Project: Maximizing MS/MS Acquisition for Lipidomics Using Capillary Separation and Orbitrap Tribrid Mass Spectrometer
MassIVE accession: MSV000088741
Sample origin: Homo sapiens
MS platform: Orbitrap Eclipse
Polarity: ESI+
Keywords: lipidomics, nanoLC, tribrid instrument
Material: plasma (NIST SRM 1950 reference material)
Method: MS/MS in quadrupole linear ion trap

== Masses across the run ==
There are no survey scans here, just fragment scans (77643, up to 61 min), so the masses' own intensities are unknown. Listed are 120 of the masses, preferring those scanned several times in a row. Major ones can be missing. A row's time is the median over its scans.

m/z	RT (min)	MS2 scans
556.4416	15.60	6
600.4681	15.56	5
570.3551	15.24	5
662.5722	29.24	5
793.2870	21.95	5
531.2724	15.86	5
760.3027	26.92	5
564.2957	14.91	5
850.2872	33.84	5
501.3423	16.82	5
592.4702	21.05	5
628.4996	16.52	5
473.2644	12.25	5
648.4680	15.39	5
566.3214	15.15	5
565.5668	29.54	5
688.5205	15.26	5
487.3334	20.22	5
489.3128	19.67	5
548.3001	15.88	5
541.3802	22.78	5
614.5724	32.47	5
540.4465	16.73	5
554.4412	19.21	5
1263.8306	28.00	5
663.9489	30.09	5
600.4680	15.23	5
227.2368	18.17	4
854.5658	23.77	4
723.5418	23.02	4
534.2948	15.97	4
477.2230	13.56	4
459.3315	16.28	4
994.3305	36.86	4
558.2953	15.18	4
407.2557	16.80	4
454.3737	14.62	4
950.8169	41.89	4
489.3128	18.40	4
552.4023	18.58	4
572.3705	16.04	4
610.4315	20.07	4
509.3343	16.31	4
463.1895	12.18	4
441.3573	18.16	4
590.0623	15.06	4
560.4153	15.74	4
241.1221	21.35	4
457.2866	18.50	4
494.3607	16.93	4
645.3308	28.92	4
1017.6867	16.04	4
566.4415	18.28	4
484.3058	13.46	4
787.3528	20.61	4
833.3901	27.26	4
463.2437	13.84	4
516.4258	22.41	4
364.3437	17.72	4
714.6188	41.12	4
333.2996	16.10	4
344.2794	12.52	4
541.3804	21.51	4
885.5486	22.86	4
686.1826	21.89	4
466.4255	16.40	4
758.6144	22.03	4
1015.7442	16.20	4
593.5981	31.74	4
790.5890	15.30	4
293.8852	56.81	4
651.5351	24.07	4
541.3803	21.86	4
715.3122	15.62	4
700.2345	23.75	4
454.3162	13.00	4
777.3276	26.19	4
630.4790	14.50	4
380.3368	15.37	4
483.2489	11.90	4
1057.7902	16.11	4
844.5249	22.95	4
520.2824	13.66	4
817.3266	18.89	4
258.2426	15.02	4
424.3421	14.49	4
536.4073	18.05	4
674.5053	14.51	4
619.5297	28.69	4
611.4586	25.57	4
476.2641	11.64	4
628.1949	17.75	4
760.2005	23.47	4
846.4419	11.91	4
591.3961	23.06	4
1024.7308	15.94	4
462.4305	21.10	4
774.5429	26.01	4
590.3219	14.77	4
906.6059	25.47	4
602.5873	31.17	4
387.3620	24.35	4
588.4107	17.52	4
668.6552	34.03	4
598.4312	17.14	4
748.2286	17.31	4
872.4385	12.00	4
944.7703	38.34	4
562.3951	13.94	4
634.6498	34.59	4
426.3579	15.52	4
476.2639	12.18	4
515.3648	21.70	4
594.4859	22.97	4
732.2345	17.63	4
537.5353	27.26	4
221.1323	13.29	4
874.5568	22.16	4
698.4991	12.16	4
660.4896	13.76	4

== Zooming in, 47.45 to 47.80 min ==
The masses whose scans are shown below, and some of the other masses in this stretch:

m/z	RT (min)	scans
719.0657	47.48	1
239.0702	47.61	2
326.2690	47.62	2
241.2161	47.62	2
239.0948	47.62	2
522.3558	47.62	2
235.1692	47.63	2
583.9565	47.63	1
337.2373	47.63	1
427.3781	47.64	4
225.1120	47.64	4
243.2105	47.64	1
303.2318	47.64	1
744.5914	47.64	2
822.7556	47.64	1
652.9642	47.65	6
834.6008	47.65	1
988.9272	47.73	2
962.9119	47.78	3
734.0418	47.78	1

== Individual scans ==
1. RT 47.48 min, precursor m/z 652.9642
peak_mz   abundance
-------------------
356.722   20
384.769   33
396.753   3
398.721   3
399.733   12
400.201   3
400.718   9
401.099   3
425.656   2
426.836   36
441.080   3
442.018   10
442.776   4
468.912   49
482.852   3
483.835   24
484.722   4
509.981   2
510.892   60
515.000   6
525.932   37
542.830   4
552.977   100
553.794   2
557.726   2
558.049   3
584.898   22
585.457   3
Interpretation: Reads as inorganic or metal-containing ion. Confidence 0.65.

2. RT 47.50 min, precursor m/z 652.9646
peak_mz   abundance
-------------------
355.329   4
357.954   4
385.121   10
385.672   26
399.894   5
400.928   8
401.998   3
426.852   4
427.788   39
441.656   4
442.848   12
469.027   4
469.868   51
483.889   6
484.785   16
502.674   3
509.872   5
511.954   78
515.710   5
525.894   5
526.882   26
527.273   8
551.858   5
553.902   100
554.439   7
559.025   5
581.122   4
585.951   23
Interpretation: Reads as inorganic or metal-containing ion. Confidence 0.65.

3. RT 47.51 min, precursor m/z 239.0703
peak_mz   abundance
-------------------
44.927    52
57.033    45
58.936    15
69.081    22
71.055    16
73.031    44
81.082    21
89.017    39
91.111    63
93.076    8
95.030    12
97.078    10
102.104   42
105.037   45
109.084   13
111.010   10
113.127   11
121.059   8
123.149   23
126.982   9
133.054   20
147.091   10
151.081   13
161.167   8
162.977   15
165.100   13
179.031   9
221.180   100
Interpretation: No confident formula. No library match.

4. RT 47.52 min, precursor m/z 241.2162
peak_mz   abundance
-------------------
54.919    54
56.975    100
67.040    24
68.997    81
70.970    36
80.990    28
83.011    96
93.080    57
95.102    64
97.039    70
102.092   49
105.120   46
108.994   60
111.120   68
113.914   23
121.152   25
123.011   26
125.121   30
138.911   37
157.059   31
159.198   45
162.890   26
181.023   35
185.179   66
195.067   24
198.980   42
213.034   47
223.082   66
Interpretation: No confident formula. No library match.

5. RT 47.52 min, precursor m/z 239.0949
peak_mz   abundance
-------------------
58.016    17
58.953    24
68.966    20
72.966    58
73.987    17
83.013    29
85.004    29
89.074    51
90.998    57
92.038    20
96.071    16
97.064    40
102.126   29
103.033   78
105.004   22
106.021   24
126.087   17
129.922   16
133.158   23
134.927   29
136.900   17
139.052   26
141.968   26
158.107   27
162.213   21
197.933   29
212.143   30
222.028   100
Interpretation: No confident formula. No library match.

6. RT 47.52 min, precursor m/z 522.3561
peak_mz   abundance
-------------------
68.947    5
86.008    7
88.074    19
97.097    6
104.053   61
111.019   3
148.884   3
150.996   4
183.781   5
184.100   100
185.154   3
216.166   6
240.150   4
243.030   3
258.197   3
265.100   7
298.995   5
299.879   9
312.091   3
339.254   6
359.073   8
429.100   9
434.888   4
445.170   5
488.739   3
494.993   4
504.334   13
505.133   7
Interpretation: Best ion formula, uncertain: C26H53NO7P+. Confidence 0.66.

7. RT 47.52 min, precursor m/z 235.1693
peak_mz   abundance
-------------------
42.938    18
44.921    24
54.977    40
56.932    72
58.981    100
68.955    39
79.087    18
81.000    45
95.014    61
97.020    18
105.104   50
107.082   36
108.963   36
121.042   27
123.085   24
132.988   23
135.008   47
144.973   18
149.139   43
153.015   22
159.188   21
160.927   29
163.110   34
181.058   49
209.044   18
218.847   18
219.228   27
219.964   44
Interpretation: Best ion formula, uncertain: C15H23O2+. Much of the strong signal is not assigned to this ion.

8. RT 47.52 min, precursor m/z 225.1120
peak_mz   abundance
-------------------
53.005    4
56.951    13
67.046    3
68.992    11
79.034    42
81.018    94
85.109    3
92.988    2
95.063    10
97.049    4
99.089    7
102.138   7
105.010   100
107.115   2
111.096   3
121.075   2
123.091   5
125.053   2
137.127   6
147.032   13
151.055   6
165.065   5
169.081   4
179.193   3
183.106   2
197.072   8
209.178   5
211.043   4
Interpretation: The ion is C12H17O4+. This scan alone may not settle the call.

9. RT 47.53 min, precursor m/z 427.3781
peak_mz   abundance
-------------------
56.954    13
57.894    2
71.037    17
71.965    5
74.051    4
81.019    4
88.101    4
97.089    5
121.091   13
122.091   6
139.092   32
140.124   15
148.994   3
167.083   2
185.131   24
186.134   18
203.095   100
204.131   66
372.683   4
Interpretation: The ion is C26H51O4+. This scan alone may not settle the call. Much of the strong signal is not assigned to this ion.

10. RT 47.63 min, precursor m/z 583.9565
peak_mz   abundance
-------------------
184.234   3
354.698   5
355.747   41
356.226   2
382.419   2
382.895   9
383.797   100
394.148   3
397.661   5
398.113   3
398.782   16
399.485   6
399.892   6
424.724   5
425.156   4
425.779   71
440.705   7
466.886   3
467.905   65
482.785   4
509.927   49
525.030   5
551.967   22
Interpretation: Reads as inorganic or metal-containing ion. Confidence 0.65.

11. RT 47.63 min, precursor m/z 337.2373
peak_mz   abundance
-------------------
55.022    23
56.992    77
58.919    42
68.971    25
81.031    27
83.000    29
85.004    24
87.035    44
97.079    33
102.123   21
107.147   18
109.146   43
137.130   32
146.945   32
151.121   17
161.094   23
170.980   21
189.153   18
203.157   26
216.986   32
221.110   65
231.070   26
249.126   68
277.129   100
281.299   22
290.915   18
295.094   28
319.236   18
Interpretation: Best ion formula, uncertain: C20H33O4+. Much of the strong signal is not assigned to this ion.

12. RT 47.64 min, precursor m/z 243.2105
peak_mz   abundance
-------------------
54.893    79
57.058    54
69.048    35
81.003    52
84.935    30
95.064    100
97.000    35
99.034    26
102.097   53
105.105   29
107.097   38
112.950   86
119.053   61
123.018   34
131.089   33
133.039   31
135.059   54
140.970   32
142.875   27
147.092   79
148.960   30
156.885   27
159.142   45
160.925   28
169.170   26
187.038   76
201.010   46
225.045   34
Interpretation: No confident formula. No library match.

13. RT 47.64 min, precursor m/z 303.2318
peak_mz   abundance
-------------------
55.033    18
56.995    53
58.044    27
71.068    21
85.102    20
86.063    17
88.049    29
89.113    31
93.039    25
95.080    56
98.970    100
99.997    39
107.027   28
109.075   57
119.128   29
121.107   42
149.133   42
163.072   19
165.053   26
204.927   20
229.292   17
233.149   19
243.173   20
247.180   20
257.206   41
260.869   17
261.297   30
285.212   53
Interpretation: Best ion formula, uncertain: C20H31O2+. Much of the strong signal is not assigned to this ion.

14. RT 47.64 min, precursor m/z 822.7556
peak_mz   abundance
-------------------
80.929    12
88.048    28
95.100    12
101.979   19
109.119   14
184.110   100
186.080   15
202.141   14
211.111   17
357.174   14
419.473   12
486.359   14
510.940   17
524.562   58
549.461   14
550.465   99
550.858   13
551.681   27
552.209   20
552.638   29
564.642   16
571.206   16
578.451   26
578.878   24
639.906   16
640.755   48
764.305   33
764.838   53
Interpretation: Best ion formula, uncertain: C51H100NO6+. This scan alone may not settle the call. Much of the strong signal is not assigned to this ion.

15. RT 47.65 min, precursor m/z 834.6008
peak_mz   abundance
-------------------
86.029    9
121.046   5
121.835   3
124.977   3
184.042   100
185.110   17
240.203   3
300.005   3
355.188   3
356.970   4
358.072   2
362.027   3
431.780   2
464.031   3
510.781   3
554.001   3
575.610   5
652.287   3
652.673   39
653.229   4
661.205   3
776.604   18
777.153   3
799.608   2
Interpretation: Best ion formula, uncertain: C48H85NO8P+.

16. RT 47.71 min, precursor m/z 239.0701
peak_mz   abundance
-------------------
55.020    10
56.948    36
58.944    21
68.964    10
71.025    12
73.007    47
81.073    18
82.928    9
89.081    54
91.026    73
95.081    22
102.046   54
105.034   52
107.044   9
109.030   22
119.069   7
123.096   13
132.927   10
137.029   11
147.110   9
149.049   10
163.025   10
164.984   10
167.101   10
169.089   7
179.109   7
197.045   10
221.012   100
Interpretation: Best ion formula, uncertain: C15H11O3+. Much of the strong signal is not assigned to this ion.

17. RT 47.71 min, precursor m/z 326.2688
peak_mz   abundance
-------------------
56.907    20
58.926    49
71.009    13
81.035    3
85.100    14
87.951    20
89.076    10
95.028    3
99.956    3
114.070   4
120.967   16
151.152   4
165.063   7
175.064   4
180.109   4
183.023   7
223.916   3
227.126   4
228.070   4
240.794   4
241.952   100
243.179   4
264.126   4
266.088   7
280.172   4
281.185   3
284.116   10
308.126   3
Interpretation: Best ion formula, uncertain: C19H36NO3+. Much of the strong signal is not assigned to this ion.

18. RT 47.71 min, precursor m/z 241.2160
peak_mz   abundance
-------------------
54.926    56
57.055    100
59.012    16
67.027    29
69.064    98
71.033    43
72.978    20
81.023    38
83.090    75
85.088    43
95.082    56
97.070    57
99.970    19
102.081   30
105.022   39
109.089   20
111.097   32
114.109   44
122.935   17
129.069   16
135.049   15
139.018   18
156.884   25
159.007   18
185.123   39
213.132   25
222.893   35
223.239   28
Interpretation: No confident formula. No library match.

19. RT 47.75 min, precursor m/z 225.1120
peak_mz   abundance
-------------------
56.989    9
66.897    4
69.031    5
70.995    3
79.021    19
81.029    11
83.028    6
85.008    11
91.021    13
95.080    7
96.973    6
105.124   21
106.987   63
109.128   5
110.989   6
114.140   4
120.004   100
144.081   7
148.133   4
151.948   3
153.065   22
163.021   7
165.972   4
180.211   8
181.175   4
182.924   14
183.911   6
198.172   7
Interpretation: The ion is C12H17O4+. This scan alone may not settle the call. Much of the strong signal is not assigned to this ion.

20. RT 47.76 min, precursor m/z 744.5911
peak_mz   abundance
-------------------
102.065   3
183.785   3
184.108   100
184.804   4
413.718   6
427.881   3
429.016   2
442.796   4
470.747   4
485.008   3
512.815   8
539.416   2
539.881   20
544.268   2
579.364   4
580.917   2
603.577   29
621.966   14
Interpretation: Best ion formula, uncertain: C42H83NO7P+. Confidence 0.74. Likely class: Glycerophospholipids.

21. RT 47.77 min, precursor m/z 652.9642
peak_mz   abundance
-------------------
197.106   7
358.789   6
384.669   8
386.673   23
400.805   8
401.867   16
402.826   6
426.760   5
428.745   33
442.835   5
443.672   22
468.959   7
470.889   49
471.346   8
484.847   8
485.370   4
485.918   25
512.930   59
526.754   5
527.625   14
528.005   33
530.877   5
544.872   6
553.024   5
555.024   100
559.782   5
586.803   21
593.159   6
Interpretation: Reads as inorganic or metal-containing ion. Confidence 0.65.

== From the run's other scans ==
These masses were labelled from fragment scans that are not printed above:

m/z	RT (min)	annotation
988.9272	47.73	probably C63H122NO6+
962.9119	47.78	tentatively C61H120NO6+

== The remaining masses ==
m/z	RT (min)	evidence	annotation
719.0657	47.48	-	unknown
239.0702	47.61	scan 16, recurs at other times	tentatively C15H11O3+ (the spectrum may be mixed) (perhaps background, or a peak's tail)
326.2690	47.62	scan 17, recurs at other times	tentatively C19H36NO3+ (the spectrum may be mixed) (perhaps background, or a peak's tail)
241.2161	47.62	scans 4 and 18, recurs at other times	unknown (perhaps background, or a peak's tail)
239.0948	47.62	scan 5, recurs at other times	unknown (perhaps background, or a peak's tail)
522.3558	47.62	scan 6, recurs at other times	tentatively C26H53NO7P+ (perhaps background, or a peak's tail)
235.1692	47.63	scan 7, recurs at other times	tentatively C15H23O2+ (the spectrum may be mixed) (perhaps background, or a peak's tail)
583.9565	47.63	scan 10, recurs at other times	probably an inorganic or metal-containing ion (perhaps background, or a peak's tail)
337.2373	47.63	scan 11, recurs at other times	tentatively C20H33O4+ (the spectrum may be mixed) (perhaps background, or a peak's tail)
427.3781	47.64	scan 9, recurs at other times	probably C26H51O4+ (the spectrum may be mixed) (perhaps background, or a peak's tail)
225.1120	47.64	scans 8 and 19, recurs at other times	probably C12H17O4+ (perhaps background, or a peak's tail)
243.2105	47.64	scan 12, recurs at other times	unknown (perhaps background, or a peak's tail)
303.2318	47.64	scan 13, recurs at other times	tentatively C20H31O2+ (the spectrum may be mixed) (perhaps background, or a peak's tail)
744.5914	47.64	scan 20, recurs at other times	tentatively C42H83NO7P+ (perhaps background, or a peak's tail)
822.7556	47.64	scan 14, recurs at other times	tentatively C51H100NO6+ (the spectrum may be mixed) (perhaps background, or a peak's tail)
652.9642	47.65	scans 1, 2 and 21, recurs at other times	probably an inorganic or metal-containing ion (perhaps background, or a peak's tail)
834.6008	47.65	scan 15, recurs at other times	tentatively C48H85NO8P+ (perhaps background, or a peak's tail)
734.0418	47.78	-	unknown